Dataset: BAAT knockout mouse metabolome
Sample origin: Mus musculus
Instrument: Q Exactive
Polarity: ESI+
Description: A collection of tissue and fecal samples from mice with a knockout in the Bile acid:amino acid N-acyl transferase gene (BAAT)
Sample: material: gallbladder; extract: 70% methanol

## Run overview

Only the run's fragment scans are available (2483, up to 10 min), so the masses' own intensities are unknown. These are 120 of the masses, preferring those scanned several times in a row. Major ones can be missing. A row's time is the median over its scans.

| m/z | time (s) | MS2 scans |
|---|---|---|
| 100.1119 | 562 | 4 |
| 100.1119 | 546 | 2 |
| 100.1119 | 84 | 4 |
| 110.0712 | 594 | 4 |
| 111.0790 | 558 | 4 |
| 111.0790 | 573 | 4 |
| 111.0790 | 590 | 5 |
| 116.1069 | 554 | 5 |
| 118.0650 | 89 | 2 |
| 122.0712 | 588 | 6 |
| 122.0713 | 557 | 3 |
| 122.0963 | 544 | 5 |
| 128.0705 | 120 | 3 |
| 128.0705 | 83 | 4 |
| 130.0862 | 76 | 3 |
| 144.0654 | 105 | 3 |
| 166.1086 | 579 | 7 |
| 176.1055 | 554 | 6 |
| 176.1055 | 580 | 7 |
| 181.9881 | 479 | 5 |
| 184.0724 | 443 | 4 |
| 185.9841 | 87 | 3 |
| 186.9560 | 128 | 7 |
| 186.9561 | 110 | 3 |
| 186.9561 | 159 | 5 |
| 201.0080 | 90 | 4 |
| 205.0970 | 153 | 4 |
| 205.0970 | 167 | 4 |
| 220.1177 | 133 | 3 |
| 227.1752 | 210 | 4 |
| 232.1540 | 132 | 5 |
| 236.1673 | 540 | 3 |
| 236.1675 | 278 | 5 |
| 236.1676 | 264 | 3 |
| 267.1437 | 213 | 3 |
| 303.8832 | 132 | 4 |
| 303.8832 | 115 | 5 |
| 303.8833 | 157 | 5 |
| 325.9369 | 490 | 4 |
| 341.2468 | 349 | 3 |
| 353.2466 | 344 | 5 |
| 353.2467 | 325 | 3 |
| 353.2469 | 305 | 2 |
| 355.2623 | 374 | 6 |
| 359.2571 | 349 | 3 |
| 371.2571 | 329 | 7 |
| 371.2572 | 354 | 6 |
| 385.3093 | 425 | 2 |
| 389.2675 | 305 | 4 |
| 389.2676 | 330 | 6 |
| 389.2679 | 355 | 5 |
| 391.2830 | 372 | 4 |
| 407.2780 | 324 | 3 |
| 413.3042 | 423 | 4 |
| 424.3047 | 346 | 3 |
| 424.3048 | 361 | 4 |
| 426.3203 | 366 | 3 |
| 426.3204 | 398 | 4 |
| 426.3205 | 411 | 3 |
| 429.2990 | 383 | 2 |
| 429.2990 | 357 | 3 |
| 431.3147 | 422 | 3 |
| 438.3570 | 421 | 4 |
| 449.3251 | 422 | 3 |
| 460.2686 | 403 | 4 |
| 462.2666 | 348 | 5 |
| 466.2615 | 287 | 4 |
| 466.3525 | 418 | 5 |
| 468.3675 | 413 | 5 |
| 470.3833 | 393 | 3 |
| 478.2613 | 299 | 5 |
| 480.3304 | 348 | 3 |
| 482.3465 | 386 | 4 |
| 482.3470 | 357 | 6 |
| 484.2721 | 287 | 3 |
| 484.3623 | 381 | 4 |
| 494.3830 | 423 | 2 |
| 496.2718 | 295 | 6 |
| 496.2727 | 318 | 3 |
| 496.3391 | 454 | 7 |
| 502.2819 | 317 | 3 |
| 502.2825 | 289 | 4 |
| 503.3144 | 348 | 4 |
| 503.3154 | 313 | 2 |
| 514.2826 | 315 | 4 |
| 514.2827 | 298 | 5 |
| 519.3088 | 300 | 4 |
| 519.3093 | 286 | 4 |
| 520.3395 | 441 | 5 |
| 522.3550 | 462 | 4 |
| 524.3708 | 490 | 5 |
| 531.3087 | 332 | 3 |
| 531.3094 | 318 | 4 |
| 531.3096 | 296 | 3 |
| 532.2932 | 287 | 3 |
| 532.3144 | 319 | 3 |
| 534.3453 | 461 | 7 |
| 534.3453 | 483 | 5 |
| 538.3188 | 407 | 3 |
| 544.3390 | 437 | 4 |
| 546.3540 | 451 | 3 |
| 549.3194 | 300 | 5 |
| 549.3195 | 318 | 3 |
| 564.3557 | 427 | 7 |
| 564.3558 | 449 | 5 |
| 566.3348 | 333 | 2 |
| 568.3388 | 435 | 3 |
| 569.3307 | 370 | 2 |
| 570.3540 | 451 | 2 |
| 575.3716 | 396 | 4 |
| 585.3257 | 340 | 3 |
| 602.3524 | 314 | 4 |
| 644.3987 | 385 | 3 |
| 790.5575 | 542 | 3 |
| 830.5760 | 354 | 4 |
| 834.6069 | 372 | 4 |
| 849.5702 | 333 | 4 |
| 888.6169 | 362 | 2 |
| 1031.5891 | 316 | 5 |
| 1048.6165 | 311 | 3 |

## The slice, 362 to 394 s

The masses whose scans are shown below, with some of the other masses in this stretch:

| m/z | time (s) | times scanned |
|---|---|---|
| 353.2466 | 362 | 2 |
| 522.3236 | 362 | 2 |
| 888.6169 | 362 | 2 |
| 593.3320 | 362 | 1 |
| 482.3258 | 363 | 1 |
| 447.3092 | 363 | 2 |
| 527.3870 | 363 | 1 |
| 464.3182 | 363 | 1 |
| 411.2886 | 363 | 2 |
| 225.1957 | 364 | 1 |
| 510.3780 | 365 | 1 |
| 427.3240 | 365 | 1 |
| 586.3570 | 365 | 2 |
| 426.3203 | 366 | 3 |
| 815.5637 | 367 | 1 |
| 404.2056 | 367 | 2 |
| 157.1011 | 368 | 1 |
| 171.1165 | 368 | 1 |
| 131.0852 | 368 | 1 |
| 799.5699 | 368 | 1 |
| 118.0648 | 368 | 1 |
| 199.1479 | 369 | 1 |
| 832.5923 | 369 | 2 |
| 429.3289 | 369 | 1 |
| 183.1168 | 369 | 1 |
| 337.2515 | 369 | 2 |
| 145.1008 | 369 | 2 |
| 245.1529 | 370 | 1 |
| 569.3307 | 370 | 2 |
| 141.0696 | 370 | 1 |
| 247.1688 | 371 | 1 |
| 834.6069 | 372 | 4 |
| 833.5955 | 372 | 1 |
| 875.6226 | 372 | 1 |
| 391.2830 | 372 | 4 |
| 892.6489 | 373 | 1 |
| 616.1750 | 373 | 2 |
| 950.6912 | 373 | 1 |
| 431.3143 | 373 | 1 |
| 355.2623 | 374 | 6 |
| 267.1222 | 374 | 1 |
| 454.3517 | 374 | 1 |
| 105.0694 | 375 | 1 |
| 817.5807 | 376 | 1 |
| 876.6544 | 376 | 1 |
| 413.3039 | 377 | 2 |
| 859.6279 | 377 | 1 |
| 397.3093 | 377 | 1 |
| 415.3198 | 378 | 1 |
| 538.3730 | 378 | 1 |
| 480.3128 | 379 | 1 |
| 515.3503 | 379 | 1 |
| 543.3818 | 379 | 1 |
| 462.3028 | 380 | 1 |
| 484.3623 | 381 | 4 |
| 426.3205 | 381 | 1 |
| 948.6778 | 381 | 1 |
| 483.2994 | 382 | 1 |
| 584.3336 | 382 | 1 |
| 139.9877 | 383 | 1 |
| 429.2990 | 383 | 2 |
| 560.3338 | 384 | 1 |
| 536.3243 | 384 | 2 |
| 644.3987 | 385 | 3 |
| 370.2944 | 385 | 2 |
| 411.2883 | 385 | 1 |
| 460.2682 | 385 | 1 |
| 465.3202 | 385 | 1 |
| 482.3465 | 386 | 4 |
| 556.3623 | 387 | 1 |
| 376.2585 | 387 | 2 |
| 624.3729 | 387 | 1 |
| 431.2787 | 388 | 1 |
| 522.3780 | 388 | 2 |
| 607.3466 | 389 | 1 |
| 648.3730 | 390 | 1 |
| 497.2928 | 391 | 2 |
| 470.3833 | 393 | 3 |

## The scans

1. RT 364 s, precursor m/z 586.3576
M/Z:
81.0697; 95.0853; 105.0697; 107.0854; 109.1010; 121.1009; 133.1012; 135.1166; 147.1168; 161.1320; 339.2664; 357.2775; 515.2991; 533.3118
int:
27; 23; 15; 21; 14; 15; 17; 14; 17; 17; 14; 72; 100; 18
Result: Tentatively chenodeoxycholoyl-24-O-(beta-glucuronate), CC(CCC(=O)OC1OC(C(=O)O)C(O)C(O)C1O)C1CCC2C3C(O)CC4CC(O)CCC4(C)C3CCC12C or a related isomer (C30H48O10, [M+NH4]+). Estimated probability 0.52. Likely class: Steroids and steroid derivatives.
Candidates for C30H48O10 [M+NH4]+, with the chance of each:
- chenodeoxycholoyl-24-O-(beta-glucuronate), CC(CCC(=O)OC1OC(C(=O)O)C(O)C(O)C1O)C1CCC2C3C(O)CC4CC(O)CCC4(C)C3CCC12C, p=22%
- hyodeoxycholate 6-O-(beta-glucuronate), CC(CCC(=O)O)C1CCC2C3CC(OC4OC(C(=O)O)C(O)C(O)C4O)C4CC(O)CCC4(C)C3CCC12C, p=13%
- hyodeoxycholoyl-24-O-(beta-glucuronate), CC(CCC(=O)OC1OC(C(=O)O)C(O)C(O)C1O)C1CCC2C3CC(O)C4CC(O)CCC4(C)C3CCC12C, p=8%
- deoxycholoyl-24-O-(beta-glucuronate), CC(CCC(=O)OC1OC(C(=O)O)C(O)C(O)C1O)C1CCC2C3CCC4CC(O)CCC4(C)C3CC(O)C12C, p=8%
- CC(CCC(=O)O)C1CCC2C3C(O)CC4CC(OC5OC(C(=O)O)C(O)C(O)C5O)CCC4(C)C3CCC12C, p=6%
- not listed, p=43%
Fragment ions:
- 81.0697 C6H9+
- 95.0853 C7H11+
- 105.0697 C8H9+
- 107.0854 C8H11+
- 109.1010 C8H13+
- 121.1009 C9H13+
- 133.1012 C10H13+
- 135.1166 C10H15+
- 147.1168 C11H15+
- 161.1320 C12H17+
- 357.2775 C24H37O2+
- 515.2991 C30H43O7+
- 533.3118 C30H45O8+ loss of 2 H2O + NH3

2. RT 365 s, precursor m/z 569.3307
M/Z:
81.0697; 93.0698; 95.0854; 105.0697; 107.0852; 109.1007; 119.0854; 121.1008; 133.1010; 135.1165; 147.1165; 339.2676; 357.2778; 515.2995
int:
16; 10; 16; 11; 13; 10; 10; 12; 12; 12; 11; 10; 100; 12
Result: Elutes with scan 1, and the two masses fit one molecule, C30H48O10, as [M+NH4]+ there and [M+H]+ here. That would make the ion C30H49O10+.
Candidates for C30H48O10 [M+H]+, with the chance of each:
- chenodeoxycholoyl-24-O-(beta-glucuronate), CC(CCC(=O)OC1OC(C(=O)O)C(O)C(O)C1O)C1CCC2C3C(O)CC4CC(O)CCC4(C)C3CCC12C, p=8%
- deoxycholoyl-24-O-(beta-glucuronate), CC(CCC(=O)OC1OC(C(=O)O)C(O)C(O)C1O)C1CCC2C3CCC4CC(O)CCC4(C)C3CC(O)C12C, p=6%
- hyodeoxycholate 6-O-(beta-glucuronate), CC(CCC(=O)O)C1CCC2C3CC(OC4OC(C(=O)O)C(O)C(O)C4O)C4CC(O)CCC4(C)C3CCC12C, p=5%
- not listed, p=81%
Fragment ions:
- 81.0697 C6H9+
- 93.0698 C7H9+
- 95.0854 C7H11+
- 105.0697 C8H9+
- 107.0852 C8H11+
- 109.1007 C8H13+
- 119.0854 C9H11+
- 121.1008 C9H13+
- 133.1010 C10H13+
- 135.1165 C10H15+
- 147.1165 C11H15+
- 339.2676 C24H35O+
- 357.2778 C24H37O2+
- 515.2995 C30H43O7+ loss of 3 H2O

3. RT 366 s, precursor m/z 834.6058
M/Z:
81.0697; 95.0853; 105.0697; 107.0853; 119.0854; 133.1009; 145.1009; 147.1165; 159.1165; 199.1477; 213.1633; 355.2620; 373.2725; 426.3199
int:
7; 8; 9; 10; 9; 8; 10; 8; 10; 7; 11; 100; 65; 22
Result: [2M+NH4]+ of C24H40O5; best candidate, uncertain: cholic acid, CC(CCC(=O)O)C1CCC2C3C(O)CC4CC(O)CCC4(C)C3CC(O)C12C. Another ion of the same compound would help confirm this. Estimated probability 0.52.
Fragment ions:
- 81.0697 C6H9+
- 95.0853 C7H11+
- 105.0697 C8H9+
- 107.0853 C8H11+
- 119.0854 C9H11+
- 133.1009 C10H13+
- 145.1009 C11H13+
- 147.1165 C11H15+
- 159.1165 C12H15+
- 199.1477 C15H19+
- 213.1633 C16H21+
- 355.2620 C24H35O2+
- 373.2725 C24H37O3+
- 426.3199 C24H44NO5+

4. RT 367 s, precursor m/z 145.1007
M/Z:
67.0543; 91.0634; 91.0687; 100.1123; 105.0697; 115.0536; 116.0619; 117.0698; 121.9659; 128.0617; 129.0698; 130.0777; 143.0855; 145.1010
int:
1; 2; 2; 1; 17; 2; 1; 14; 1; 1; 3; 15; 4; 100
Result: Composition C11H13+; not identified further. Estimated probability 1.00.
Fragment ions:
- 67.0543 C5H7+ loss of C6H6
- 105.0697 C8H9+ loss of C3H4
- 115.0536 C9H7+ loss of C2H6
- 117.0698 C9H9+ loss of C2H4
- 129.0698 C10H9+ loss of CH4
- 130.0777 C10H10+•
- 145.1010 C11H13+ precursor

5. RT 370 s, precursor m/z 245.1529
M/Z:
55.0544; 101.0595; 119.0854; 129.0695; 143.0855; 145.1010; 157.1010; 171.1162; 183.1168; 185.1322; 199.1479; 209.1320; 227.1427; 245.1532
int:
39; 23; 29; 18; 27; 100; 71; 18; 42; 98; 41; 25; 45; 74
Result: Composition C16H21O2+; not identified further. Estimated probability 0.99.
Fragment ions:
- 55.0544 C4H7+ loss of C12H14O2
- 101.0595 C5H9O2+ loss of C11H12
- 119.0854 C9H11+ loss of C7H10O2
- 129.0695 C10H9+ loss of C6H12O2
- 143.0855 C11H11+ loss of C5H10O2
- 145.1010 C11H13+ loss of C5H8O2
- 157.1010 C12H13+ loss of C4H8O2
- 171.1162 C13H15+ loss of C3H6O2
- 183.1168 C14H15+ loss of C2H6O2
- 185.1322 C14H17+ loss of C2H4O2
- 199.1479 C15H19+ loss of CH2O2
- 209.1320 C16H17+ loss of 2 H2O
- 227.1427 C16H19O+ loss of H2O
- 245.1532 C16H21O2+ precursor

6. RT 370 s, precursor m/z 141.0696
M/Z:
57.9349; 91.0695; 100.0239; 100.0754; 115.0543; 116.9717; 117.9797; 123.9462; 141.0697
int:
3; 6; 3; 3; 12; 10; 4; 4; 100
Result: Composition C11H9+; not identified further. Possibly formed in the source.

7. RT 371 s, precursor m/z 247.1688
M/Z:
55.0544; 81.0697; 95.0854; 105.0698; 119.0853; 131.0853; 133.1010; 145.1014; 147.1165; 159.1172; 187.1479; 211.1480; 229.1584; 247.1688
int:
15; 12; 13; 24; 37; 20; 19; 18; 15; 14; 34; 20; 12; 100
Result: Composition C16H23O2+; not identified further. Estimated probability 1.00.
Fragment ions:
- 55.0544 C4H7+ loss of C12H16O2
- 81.0697 C6H9+ loss of C10H14O2
- 95.0854 C7H11+ loss of C9H12O2
- 105.0698 C8H9+ loss of C8H14O2
- 119.0853 C9H11+ loss of C7H12O2
- 131.0853 C10H11+ loss of C6H12O2
- 133.1010 C10H13+ loss of C6H10O2
- 145.1014 C11H13+ loss of C5H10O2
- 147.1165 C11H15+ loss of C5H8O2
- 159.1172 C12H15+ loss of C4H8O2
- 187.1479 C14H19+ loss of C2H4O2
- 211.1480 C16H19+ loss of 2 H2O
- 229.1584 C16H21O+ loss of H2O
- 247.1688 C16H23O2+ precursor

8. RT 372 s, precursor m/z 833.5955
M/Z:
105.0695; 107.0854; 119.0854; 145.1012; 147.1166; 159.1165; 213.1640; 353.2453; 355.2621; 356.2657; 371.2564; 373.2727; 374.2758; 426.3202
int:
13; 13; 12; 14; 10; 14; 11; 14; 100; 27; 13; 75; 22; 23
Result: Best ion formula, uncertain: C48H82NO10+. The selected precursor is its M+1 isotope peak. Estimated probability 0.79.

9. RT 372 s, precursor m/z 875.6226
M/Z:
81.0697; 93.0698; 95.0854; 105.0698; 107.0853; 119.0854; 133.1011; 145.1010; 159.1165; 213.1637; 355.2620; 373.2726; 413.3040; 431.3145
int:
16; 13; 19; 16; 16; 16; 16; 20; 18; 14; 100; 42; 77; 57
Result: Fragments with one fitting formula: 159.1165 C12H15+, 145.1010 C11H13+, 133.1011 C10H13+, 119.0854 C9H11+, 107.0853 C8H11+, 105.0698 C8H9+, 95.0854 C7H11+, 93.0698 C7H9+, 81.0697 C6H9+. No confident formula. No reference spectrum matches.

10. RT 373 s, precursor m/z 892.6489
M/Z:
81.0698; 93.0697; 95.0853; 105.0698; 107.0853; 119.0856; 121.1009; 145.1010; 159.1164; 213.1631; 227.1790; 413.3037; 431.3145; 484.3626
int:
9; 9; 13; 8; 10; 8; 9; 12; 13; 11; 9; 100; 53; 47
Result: Fragments with one fitting formula: 159.1164 C12H15+, 145.1010 C11H13+, 121.1009 C9H13+, 119.0856 C9H11+, 107.0853 C8H11+, 105.0698 C8H9+, 95.0853 C7H11+, 93.0697 C7H9+, 81.0698 C6H9+. No confident formula. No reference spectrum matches.

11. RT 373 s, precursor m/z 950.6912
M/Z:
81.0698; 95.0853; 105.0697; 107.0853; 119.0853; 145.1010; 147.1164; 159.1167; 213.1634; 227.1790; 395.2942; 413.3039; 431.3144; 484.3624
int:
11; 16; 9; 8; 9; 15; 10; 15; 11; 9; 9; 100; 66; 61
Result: Likely CC(CCCC(CO)C(=O)O)C1CCC2C3C(O)CC4CC(O)CCC4(C)C3CC(O)C12C or a close isomer (C27H46O6, [2M+NH4]+). Estimated probability 0.74. Likely class: Steroids and steroid derivatives. Another ion of the same compound would help confirm this.
Fragment ions:
- 81.0698 C6H9+
- 95.0853 C7H11+
- 105.0697 C8H9+
- 107.0853 C8H11+
- 119.0853 C9H11+
- 145.1010 C11H13+
- 147.1164 C11H15+
- 159.1167 C12H15+
- 213.1634 C16H21+
- 227.1790 C17H23+
- 395.2942 C27H39O2+
- 413.3039 C27H41O3+
- 431.3144 C27H43O4+
- 484.3624 C27H50NO6+

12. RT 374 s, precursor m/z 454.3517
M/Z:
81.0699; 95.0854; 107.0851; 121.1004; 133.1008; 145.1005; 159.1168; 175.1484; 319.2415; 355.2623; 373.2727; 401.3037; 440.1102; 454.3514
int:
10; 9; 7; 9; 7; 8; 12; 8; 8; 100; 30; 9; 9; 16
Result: Ion C26H48NO5+, likely [M+NH4]+ of C26H44O5; structure open. Estimated probability 0.75.
Candidates for C26H44O5 [M+NH4]+, with the chance of each:
- CCOC1CCC2(C)C(C1)CC(O)C1C2CC(O)C2(C)C(C(C)CCC(=O)O)CCC12, p=19%
- CCOC1CC2CC(O)CCC2(C)C2CC(O)C3(C)C(C(C)CCC(=O)O)CCC3C12, p=15%
- COC1CCC2(C)C(C1)CC(OC)C1C2CC(O)C2(C)C(C(C)CCC(=O)O)CCC12, p=7%
- not listed, p=59%
Fragment ions:
- 81.0699 C6H9+
- 95.0854 C7H11+
- 107.0851 C8H11+
- 121.1004 C9H13+
- 133.1008 C10H13+
- 145.1005 C11H13+
- 159.1168 C12H15+
- 175.1484 C13H19+
- 355.2623 C24H35O2+
- 373.2727 C24H37O3+
- 401.3037 C26H41O3+ loss of 2 H2O + NH3
- 454.3514 C26H48NO5+ precursor

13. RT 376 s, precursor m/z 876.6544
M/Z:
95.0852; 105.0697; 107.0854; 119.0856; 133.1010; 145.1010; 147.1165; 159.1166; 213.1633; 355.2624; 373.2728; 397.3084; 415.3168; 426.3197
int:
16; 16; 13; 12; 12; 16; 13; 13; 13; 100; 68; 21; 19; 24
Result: Fragments with one fitting formula: 159.1166 C12H15+, 147.1165 C11H15+, 145.1010 C11H13+, 133.1010 C10H13+, 119.0856 C9H11+, 107.0854 C8H11+, 105.0697 C8H9+, 95.0852 C7H11+. No confident formula. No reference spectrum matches.

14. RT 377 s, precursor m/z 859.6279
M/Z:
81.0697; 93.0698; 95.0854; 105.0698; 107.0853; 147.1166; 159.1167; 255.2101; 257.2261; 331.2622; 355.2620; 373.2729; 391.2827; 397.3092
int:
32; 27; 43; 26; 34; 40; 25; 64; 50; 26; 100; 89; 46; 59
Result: Fragments with one fitting formula: 159.1167 C12H15+, 147.1166 C11H15+, 107.0853 C8H11+, 105.0698 C8H9+, 95.0854 C7H11+, 93.0698 C7H9+, 81.0697 C6H9+. No confident formula. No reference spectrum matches.

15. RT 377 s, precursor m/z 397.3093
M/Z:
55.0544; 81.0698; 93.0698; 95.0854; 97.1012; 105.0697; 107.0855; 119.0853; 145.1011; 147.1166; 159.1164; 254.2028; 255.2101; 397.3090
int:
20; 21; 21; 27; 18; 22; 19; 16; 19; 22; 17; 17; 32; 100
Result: Composition C27H41O2+; not identified further. Estimated probability 1.00. Likely class: Steroids and steroid derivatives.
Fragment ions:
- 55.0544 C4H7+
- 81.0698 C6H9+
- 93.0698 C7H9+
- 95.0854 C7H11+
- 97.1012 C7H13+
- 105.0697 C8H9+
- 107.0855 C8H11+
- 119.0853 C9H11+
- 145.1011 C11H13+
- 147.1166 C11H15+
- 159.1164 C12H15+
- 254.2028 C19H26+•
- 255.2101 C19H27+ loss of C8H14O2
- 397.3090 C27H41O2+ precursor

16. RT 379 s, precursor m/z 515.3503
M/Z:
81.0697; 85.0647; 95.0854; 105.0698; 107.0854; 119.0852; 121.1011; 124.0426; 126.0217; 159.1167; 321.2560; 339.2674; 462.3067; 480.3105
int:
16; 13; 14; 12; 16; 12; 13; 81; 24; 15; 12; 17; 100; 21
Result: Ion C27H51N2O5S+, likely [M+NH4]+ of C27H47NO5S; structure open. Estimated probability 0.96. Likely class: Steroids and steroid derivatives.
Candidates for C27H47NO5S [M+NH4]+, with the chance of each:
- CC(CCC(=O)NCCS(C)(=O)=O)C1CCC2C3C(O)CC4CC(O)CCC4(C)C3CCC12C, p=47%
- CC(CCC(=O)NCCS(C)(=O)=O)C1CCC2C3CCC4CC(O)CCC4(C)C3CC(O)C12C, p=6%
- not listed, p=47%
Fragment ions:
- 81.0697 C6H9+
- 85.0647 C5H9O+
- 95.0854 C7H11+
- 105.0698 C8H9+
- 107.0854 C8H11+
- 119.0852 C9H11+
- 121.1011 C9H13+
- 124.0426 C3H10NO2S+
- 126.0217 C2H8NO3S+
- 159.1167 C12H15+
- 339.2674 C24H35O+

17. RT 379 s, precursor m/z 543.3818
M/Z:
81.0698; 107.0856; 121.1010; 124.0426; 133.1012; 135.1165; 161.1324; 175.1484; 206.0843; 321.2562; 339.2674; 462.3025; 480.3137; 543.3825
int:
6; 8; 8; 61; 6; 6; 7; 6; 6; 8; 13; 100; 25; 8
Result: Best ion formula, uncertain: C29H55N2O5S+. This spectrum alone may not be enough to confirm it. Estimated probability 0.66.
Candidates for C29H54N2O5S [M+H]+, with the chance of each:
- CCCCCCCCC=CCCCCCCCC(=O)SCCNC(=O)CCNC(=O)C(O)C(C)(C)CO (in silico), p=11%
- not listed, p=89%
Fragment ions:
- 81.0698 C6H9+
- 107.0856 C8H11+
- 121.1010 C9H13+
- 124.0426 C3H10NO2S+
- 133.1012 C10H13+
- 135.1165 C10H15+
- 161.1324 C12H17+
- 175.1484 C13H19+
- 206.0843 C8H16NO3S+
- 321.2562 C16H37N2O2S+
- 462.3025 C27H44NO3S+
- 480.3137 C27H46NO4S+
- 543.3825 C29H55N2O5S+ precursor

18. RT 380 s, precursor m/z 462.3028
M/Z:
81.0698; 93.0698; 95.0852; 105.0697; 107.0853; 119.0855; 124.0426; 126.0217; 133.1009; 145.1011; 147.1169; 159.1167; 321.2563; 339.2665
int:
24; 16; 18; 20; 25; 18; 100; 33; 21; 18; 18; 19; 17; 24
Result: Appears at about the same time as scan 16, and together they fit one molecule, C27H47NO5S, as [M+NH4]+ there and [M+H-2H2O]+ here. That would make the ion C27H44NO3S+.
Fragment ions:
- 81.0698 C6H9+
- 93.0698 C7H9+
- 95.0852 C7H11+
- 105.0697 C8H9+
- 107.0853 C8H11+
- 119.0855 C9H11+
- 124.0426 C3H10NO2S+
- 126.0217 C2H8NO3S+
- 133.1009 C10H13+
- 145.1011 C11H13+
- 147.1169 C11H15+
- 159.1167 C12H15+
- 321.2563 C24H33+
- 339.2665 C24H35O+ loss of C3H9NO2S

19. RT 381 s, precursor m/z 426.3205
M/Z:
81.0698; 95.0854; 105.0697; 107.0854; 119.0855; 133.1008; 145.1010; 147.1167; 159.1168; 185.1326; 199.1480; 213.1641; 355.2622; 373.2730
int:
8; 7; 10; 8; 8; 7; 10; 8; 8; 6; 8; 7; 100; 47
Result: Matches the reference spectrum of cholic acid. Formula C24H40O5, ion [M+NH4]+, structure CC(CCC(=O)O)C1CCC2C3C(O)CC4CC(O)CCC4(C)C3CC(O)C12C. Class: Lipids and lipid-like molecules > Steroids and steroid derivatives.
Fragment ions:
- 81.0698 C6H9+
- 95.0854 C7H11+
- 105.0697 C8H9+
- 107.0854 C8H11+
- 119.0855 C9H11+
- 133.1008 C10H13+
- 145.1010 C11H13+
- 147.1167 C11H15+
- 159.1168 C12H15+
- 185.1326 C14H17+
- 199.1480 C15H19+
- 213.1641 C16H21+
- 355.2622 C24H35O2+
- 373.2730 C24H37O3+ loss of 2 H2O + NH3

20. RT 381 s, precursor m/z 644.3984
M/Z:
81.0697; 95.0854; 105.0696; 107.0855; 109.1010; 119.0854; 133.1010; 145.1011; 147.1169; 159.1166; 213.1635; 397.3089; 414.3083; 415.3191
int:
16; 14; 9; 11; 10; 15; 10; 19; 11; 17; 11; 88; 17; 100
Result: Ion C33H58NO11+, likely [M+NH4]+ of C33H54O11; structure open. Estimated probability 0.98. Likely class: Steroids and steroid derivatives.
Fragment ions:
- 81.0697 C6H9+
- 95.0854 C7H11+
- 105.0696 C8H9+
- 107.0855 C8H11+
- 109.1010 C8H13+
- 119.0854 C9H11+
- 133.1010 C10H13+
- 145.1011 C11H13+
- 147.1169 C11H15+
- 159.1166 C12H15+
- 213.1635 C16H21+
- 415.3191 C27H43O3+

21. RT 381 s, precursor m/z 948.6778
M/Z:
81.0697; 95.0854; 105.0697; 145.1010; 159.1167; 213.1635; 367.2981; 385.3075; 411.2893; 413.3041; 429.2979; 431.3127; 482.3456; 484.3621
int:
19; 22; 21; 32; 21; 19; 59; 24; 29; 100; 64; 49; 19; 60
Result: Fragments with one fitting formula: 159.1167 C12H15+, 145.1010 C11H13+, 105.0697 C8H9+, 95.0854 C7H11+, 81.0697 C6H9+. No confident formula. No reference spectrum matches.

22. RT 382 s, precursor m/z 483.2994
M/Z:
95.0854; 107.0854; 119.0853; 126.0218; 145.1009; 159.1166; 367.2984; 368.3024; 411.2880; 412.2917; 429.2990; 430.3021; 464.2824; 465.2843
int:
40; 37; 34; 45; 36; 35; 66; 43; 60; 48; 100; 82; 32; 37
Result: Fragments with one fitting formula: 159.1166 C12H15+, 145.1009 C11H13+, 119.0853 C9H11+, 107.0854 C8H11+, 95.0854 C7H11+. No confident formula. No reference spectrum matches.

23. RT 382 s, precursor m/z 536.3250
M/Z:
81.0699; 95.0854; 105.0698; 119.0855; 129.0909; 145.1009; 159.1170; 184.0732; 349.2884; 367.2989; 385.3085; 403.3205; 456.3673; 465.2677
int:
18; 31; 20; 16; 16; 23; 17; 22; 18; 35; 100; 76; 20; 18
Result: Ion C26H50NO8S+, likely [M+NH4]+ of C26H46O8S; structure open. Estimated probability 0.97. Likely class: Steroids and steroid derivatives.
Candidates for C26H46O8S [M+NH4]+, with the chance of each:
- CC(CCC(CCO)OS(=O)(=O)O)C1CCC2C3C(O)CC4CC(O)CCC4(C)C3CC(O)C12C, p=18%
- CC(CCC(O)CCOS(=O)(=O)O)C1CCC2C3C(O)CC4CC(O)CCC4(C)C3CC(O)C12C (in silico), p=7%
- not listed, p=75%
Fragment ions:
- 81.0699 C6H9+
- 95.0854 C7H11+
- 105.0698 C8H9+
- 119.0855 C9H11+
- 129.0909 C7H13O2+
- 145.1009 C11H13+
- 159.1170 C12H15+
- 456.3673 C26H50NO5+ loss of SO3
- 465.2677 C26H41O5S+

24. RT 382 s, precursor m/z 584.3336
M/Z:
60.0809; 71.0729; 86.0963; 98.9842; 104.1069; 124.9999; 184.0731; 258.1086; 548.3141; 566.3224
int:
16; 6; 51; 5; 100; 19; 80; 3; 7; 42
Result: Tentatively the lipid LPC 22:6;O (C30H50NO8P, [M+H]+). Estimated probability 0.59.
Fragment ions:
- 60.0809 C3H10N+
- 86.0963 C5H12N+
- 98.9842 H4O4P+
- 104.1069 C5H14NO+
- 124.9999 C2H6O4P+
- 184.0731 C5H15NO4P+
- 548.3141 C30H47NO6P+ loss of 2 H2O
- 566.3224 C30H49NO7P+ loss of H2O

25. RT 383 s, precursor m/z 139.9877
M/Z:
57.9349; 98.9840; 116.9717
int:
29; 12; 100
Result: Reads as inorganic or metal-containing ion. Estimated probability 0.80.

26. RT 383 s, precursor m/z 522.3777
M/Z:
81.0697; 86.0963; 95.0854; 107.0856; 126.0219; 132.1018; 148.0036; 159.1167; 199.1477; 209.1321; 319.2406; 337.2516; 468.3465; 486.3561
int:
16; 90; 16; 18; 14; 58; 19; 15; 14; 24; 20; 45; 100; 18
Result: [M+H]+ of C30H51NO6: Leucocholic acid, CC(C)CC(NC(=O)CCC(C)C1CCC2C3C(O)CC4CC(O)CCC4(C)C3CC(O)C12C)C(=O)O, or an isomer much like it. Estimated probability 0.91.
Fragment ions:
- 81.0697 C6H9+
- 86.0963 C5H12N+
- 95.0854 C7H11+
- 107.0856 C8H11+
- 132.1018 C6H14NO2+
- 159.1167 C12H15+
- 199.1477 C15H19+
- 209.1321 C16H17+
- 468.3465 C30H46NO3+ loss of 3 H2O
- 486.3561 C30H48NO4+ loss of 2 H2O

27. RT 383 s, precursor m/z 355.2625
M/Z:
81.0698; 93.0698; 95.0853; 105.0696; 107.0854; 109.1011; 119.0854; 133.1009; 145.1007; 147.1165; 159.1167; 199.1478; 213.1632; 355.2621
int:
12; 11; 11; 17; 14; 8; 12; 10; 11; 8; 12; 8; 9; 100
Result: Composition C24H35O2+; not identified further. Estimated probability 1.00. Likely class: Steroids and steroid derivatives. Possibly formed in the source.
Fragment ions:
- 81.0698 C6H9+
- 93.0698 C7H9+
- 95.0853 C7H11+
- 105.0696 C8H9+
- 107.0854 C8H11+
- 109.1011 C8H13+
- 119.0854 C9H11+
- 133.1009 C10H13+
- 145.1007 C11H13+
- 147.1165 C11H15+
- 159.1167 C12H15+ loss of C12H20O2
- 199.1478 C15H19+ loss of C9H16O2
- 213.1632 C16H21+ loss of C8H14O2
- 355.2621 C24H35O2+ precursor

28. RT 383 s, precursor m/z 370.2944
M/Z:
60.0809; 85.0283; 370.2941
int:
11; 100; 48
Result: acylcarnitine; CAR 14:1; C21H39NO4; [M+H]+.
Fragment ions:
- 60.0809 C3H10N+
- 85.0283 C4H5O2+
- 370.2941 C21H40NO4+ precursor

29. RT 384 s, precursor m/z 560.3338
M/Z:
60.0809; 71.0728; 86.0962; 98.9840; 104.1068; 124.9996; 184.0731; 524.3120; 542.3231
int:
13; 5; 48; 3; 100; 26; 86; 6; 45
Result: Appears at about the same time as scan 26, and the two masses fit one molecule, C30H51NO6, as [M+H]+ there and [M+K]+ here. Without that clue: Ion C28H51NO8P+, likely [M+H]+ of C28H50NO8P; structure open. Estimated probability 0.99. Likely class: Glycerophospholipids.
Fragment ions:
- 60.0809 C3H10N+
- 86.0962 C5H12N+
- 104.1068 C5H14NO+
- 124.9996 C2H6O4P+
- 184.0731 C5H15NO4P+
- 524.3120 C28H47NO6P+ loss of 2 H2O
- 542.3231 C28H49NO7P+ loss of H2O

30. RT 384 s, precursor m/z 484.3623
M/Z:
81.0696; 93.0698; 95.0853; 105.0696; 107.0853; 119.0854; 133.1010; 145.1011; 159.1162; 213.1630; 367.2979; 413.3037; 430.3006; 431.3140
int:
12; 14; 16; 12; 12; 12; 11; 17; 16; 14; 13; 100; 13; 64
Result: Composition C27H50NO6+; not identified further. Estimated probability 1.00. Likely class: Steroids and steroid derivatives.
Fragment ions:
- 81.0696 C6H9+
- 93.0698 C7H9+
- 95.0853 C7H11+
- 105.0696 C8H9+
- 107.0853 C8H11+
- 119.0854 C9H11+
- 133.1010 C10H13+
- 145.1011 C11H13+
- 159.1162 C12H15+
- 213.1630 C16H21+
- 367.2979 C26H39O+
- 413.3037 C27H41O3+
- 431.3140 C27H43O4+ loss of 2 H2O + NH3

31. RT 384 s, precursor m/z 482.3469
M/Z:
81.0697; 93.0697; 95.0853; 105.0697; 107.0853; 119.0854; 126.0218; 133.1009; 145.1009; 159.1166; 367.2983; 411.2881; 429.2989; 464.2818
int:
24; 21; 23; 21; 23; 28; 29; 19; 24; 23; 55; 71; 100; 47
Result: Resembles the [M+NH4]+ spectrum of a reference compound (CCC1C(O)C2C(CC(O)C3(C)C(C(C)CC(C)C(=O)O)CCC23)C2(C)CCC(O)CC12, m/z 468.3684); the precursor differs by +O -H2. (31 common, 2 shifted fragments) Ion C27H48NO6+, neutral C27H44O6. The scaffold is a hypothesis.
Fragment ions:
- 81.0697 C6H9+
- 93.0697 C7H9+
- 95.0853 C7H11+
- 105.0697 C8H9+
- 107.0853 C8H11+
- 119.0854 C9H11+
- 133.1009 C10H13+
- 145.1009 C11H13+
- 159.1166 C12H15+
- 411.2881 C27H39O3+
- 429.2989 C27H41O4+ loss of 2 H2O + NH3

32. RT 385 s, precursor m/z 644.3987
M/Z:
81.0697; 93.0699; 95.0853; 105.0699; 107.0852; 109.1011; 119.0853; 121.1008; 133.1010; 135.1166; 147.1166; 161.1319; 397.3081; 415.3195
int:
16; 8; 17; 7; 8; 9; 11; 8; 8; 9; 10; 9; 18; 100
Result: Ion C33H58NO11+, likely [M+NH4]+ of C33H54O11; structure open. Estimated probability 0.95.
Fragment ions:
- 81.0697 C6H9+
- 93.0699 C7H9+
- 95.0853 C7H11+
- 105.0699 C8H9+
- 107.0852 C8H11+
- 109.1011 C8H13+
- 119.0853 C9H11+
- 121.1008 C9H13+
- 133.1010 C10H13+
- 135.1166 C10H15+
- 147.1166 C11H15+
- 161.1319 C12H17+
- 415.3195 C27H43O3+

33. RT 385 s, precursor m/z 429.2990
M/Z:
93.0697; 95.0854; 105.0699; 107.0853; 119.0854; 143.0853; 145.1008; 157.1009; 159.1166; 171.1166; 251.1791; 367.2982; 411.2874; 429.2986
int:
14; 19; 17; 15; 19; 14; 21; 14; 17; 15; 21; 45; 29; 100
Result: Appears at about the same time as scan 31, and the two masses fit one molecule, C27H44O6, as [M+NH4]+ there and [M+H-2H2O]+ here. So this ion is probably C27H41O4+.
Fragment ions:
- 93.0697 C7H9+
- 95.0854 C7H11+
- 105.0699 C8H9+
- 107.0853 C8H11+
- 119.0854 C9H11+
- 143.0853 C11H11+
- 145.1008 C11H13+
- 157.1009 C12H13+
- 159.1166 C12H15+
- 171.1166 C13H15+
- 251.1791 C19H23+ loss of C8H18O4
- 367.2982 C26H39O+ loss of CH2O3
- 411.2874 C27H39O3+ loss of H2O
- 429.2986 C27H41O4+ precursor

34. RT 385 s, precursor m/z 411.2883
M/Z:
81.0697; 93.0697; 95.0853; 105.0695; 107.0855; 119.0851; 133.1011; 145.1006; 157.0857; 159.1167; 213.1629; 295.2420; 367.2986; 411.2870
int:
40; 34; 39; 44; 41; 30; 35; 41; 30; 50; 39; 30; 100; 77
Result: Composition C27H39O3+; not identified further. Estimated probability 1.00.
Fragment ions:
- 81.0697 C6H9+
- 93.0697 C7H9+
- 95.0853 C7H11+
- 105.0695 C8H9+
- 107.0855 C8H11+
- 119.0851 C9H11+
- 133.1011 C10H13+
- 145.1006 C11H13+
- 157.0857 C8H13O3+
- 159.1167 C12H15+
- 213.1629 C16H21+ loss of C11H18O3
- 295.2420 C22H31+ loss of C5H8O3
- 367.2986 C26H39O+ loss of CO2
- 411.2870 C27H39O3+ precursor

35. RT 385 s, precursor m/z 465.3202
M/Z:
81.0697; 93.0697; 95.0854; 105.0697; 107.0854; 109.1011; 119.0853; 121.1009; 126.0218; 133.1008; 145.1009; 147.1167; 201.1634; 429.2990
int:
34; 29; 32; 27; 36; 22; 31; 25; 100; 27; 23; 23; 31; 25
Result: Comes out with scan 31, and together they fit one molecule, C27H44O6, as [M+NH4]+ there and [M+H]+ here. The ion is then C27H45O6+.
Fragment ions:
- 81.0697 C6H9+
- 93.0697 C7H9+
- 95.0854 C7H11+
- 105.0697 C8H9+
- 107.0854 C8H11+
- 109.1011 C8H13+
- 119.0853 C9H11+
- 121.1009 C9H13+
- 133.1008 C10H13+
- 145.1009 C11H13+
- 147.1167 C11H15+
- 201.1634 C15H21+
- 429.2990 C27H41O4+ loss of 2 H2O

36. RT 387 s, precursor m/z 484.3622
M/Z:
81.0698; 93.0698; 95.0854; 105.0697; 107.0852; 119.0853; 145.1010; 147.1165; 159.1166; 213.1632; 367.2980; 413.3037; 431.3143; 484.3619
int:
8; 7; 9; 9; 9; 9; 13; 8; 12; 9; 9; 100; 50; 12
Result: Ion C27H50NO6+, likely [M+NH4]+ of C27H46O6; structure open. Estimated probability 0.97. Likely class: Steroids and steroid derivatives.
Candidates for C27H46O6 [M+NH4]+, with the chance of each:
- CC(CCC(O)C(C)C(=O)O)C1CCC2C3C(O)CC4CC(O)CCC4(C)C3CC(O)C12C, p=16%
- CC(CCCC(CO)C(=O)O)C1CCC2C3C(O)CC4CC(O)CCC4(C)C3CC(O)C12C, p=15%
- CC(CC(O)CC(C)C1CCC2C3C(O)CC4CC(O)CCC4(C)C3CC(O)C12C)C(=O)O, p=9%
- CC(CCCC(C)C1CCC2C3C(O)C(O)C4CC(O)CCC4(C)C3CC(O)C12C)C(=O)O, p=4%
- CC(CCC(O)C(C)C1CCC2C3C(O)CC4CC(O)CCC4(C)C3CC(O)C12C)C(=O)O, p=3%
- not listed, p=53%
Fragment ions:
- 81.0698 C6H9+
- 93.0698 C7H9+
- 95.0854 C7H11+
- 105.0697 C8H9+
- 107.0852 C8H11+
- 119.0853 C9H11+
- 145.1010 C11H13+
- 147.1165 C11H15+
- 159.1166 C12H15+
- 213.1632 C16H21+
- 367.2980 C26H39O+
- 413.3037 C27H41O3+
- 431.3143 C27H43O4+ loss of 2 H2O + NH3
- 484.3619 C27H50NO6+ precursor

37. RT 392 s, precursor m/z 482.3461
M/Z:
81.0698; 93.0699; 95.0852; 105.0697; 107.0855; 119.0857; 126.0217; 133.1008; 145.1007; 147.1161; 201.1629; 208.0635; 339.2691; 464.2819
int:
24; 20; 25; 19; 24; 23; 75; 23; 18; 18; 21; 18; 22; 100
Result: Ion C27H48NO6+, likely [M+NH4]+ of C27H44O6; structure open. Estimated probability 0.73. Likely class: Steroids and steroid derivatives.
Fragment ions:
- 81.0698 C6H9+
- 93.0699 C7H9+
- 95.0852 C7H11+
- 105.0697 C8H9+
- 107.0855 C8H11+
- 119.0857 C9H11+
- 133.1008 C10H13+
- 145.1007 C11H13+
- 147.1161 C11H15+
- 201.1629 C15H21+
- 339.2691 C24H35O+

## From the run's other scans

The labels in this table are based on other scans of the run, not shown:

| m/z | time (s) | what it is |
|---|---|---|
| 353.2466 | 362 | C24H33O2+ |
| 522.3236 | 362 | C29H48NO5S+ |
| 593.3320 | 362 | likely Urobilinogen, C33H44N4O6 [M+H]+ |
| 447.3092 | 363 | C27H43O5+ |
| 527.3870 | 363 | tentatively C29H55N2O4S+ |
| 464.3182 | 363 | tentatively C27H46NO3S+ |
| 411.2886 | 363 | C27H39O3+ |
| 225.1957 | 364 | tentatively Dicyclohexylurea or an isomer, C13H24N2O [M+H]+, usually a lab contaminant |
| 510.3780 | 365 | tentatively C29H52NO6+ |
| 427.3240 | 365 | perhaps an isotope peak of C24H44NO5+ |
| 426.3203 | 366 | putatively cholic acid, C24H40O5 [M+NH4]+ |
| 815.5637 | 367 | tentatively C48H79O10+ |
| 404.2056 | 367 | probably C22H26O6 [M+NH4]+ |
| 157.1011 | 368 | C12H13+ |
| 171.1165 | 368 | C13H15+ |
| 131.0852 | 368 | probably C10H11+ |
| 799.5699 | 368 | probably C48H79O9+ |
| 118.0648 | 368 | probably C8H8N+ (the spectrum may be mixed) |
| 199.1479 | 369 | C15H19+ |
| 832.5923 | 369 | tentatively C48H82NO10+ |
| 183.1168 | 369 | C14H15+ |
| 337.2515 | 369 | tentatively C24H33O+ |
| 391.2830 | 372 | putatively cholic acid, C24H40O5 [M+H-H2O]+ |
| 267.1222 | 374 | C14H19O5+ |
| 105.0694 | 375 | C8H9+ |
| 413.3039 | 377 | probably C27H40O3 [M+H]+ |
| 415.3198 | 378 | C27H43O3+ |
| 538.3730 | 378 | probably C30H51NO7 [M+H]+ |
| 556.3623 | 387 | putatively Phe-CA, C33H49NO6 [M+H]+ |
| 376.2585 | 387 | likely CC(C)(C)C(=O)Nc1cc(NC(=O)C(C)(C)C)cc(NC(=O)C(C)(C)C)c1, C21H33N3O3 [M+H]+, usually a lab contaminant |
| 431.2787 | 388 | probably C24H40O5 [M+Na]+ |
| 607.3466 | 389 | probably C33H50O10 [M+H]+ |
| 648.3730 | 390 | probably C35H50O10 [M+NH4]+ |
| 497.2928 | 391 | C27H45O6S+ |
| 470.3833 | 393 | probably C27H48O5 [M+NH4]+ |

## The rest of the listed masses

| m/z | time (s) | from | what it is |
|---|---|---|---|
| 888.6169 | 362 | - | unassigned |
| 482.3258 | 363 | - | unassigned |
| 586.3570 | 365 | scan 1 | tentatively chenodeoxycholoyl-24-O-(beta-glucuronate) or an isomer, C30H48O10 [M+NH4]+ |
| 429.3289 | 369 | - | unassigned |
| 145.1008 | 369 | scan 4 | C11H13+ |
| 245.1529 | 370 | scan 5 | C16H21O2+ |
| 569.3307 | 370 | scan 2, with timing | probably [M+H]+ of the molecule that gives 586.3570 (tentatively chenodeoxycholoyl-24-O-(beta-glucuronate) or an isomer) |
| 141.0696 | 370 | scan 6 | probably C11H9+ |
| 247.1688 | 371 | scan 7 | C16H23O2+ |
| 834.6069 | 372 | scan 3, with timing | probably [2M+NH4]+ of the molecule that gives 391.2830 (putatively cholic acid) |
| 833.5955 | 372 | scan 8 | perhaps an isotope peak of C48H82NO10+ |
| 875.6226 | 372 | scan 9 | unassigned |
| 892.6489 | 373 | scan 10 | unassigned |
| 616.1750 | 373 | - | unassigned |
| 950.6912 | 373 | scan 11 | likely CC(CCCC(CO)C(=O)O)C1CCC2C3C(O)CC4CC(O)CCC4(C)C3CC(O)C12C or an isomer, C27H46O6 [2M+NH4]+ |
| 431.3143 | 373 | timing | probably [M+H-2H2O]+ of the molecule that gives 950.6912 (C27H46O6) |
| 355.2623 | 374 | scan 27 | C24H35O2+ |
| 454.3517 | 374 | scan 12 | probably C26H44O5 [M+NH4]+ |
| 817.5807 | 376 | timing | probably [2M+H]+ of the molecule that gives 426.3205 (putatively cholic acid) |
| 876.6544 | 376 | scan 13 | unassigned |
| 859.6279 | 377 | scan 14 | unassigned |
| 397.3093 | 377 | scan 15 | C27H41O2+ |
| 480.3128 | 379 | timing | probably [M+H-H2O]+ of the molecule that gives 515.3503 (C27H47NO5S) |
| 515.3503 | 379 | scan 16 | probably C27H47NO5S [M+NH4]+ |
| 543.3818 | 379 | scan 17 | tentatively C29H55N2O5S+ |
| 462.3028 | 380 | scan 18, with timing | probably [M+H-2H2O]+ of the molecule that gives 515.3503 (C27H47NO5S) |
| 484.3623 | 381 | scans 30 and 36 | probably C27H46O6 [M+NH4]+ |
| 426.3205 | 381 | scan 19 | putatively cholic acid, C24H40O5 [M+NH4]+ |
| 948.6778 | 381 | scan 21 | unassigned |
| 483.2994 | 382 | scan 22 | unassigned |
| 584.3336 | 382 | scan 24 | tentatively LPC 22:6;O, C30H50NO8P [M+H]+ |
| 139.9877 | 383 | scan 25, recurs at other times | probably an inorganic or metal-containing ion (perhaps background, or a peak's tail) |
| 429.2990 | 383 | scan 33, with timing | probably [M+H-2H2O]+ of the molecule that gives 482.3465 (C27H44O6) |
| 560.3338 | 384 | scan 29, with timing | probably C28H50NO8P [M+H]+, though it may just be [M+K]+ of the molecule that gives 522.3780 (Leucocholic acid or an isomer) |
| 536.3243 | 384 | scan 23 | probably C26H46O8S [M+NH4]+ |
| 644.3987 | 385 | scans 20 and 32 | probably C33H54O11 [M+NH4]+ |
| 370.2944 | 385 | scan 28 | CAR 14:1, C21H39NO4 [M+H]+ |
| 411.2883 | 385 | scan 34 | C27H39O3+ |
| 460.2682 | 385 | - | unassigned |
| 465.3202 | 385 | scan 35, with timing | probably [M+H]+ of the molecule that gives 482.3465 (C27H44O6) |
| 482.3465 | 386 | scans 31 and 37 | probably C27H44O6 [M+NH4]+ |
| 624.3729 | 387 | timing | probably [M+NH4]+ of the molecule that gives 607.3466 (C33H50O10) |
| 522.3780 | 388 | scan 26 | Leucocholic acid or an isomer, C30H51NO6 [M+H]+ |

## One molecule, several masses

- At 365 s, 2 masses probably come from one molecule, tentatively chenodeoxycholoyl-24-O-(beta-glucuronate) or an isomer (C30H48O10): 586.3570 [M+NH4]+ and 569.3307 [M+H]+.
- At 372 s, 2 masses probably come from one molecule, putatively cholic acid (C24H40O5): 391.2830 [M+H-H2O]+ and 834.6069 [2M+NH4]+.
- At 373 s, 2 masses probably come from one molecule, likely CC(CCCC(CO)C(=O)O)C1CCC2C3C(O)CC4CC(O)CCC4(C)C3CC(O)C12C or an isomer (C27H46O6): 950.6912 [2M+NH4]+ and 431.3143 [M+H-2H2O]+.
- At 379 s, 3 masses probably come from one molecule, C27H47NO5S: 515.3503 [M+NH4]+, 480.3128 [M+H-H2O]+ and 462.3028 [M+H-2H2O]+.
- At 381 s, 2 masses probably come from one molecule, putatively cholic acid (C24H40O5): 426.3205 [M+NH4]+ and 817.5807 [2M+H]+.
- At 386 s, 3 masses probably come from one molecule, C27H44O6: 482.3465 [M+NH4]+, 465.3202 [M+H]+ and 429.2990 [M+H-2H2O]+.
- At 389 s, 2 masses probably come from one molecule, C33H50O10: 607.3466 [M+H]+ and 624.3729 [M+NH4]+.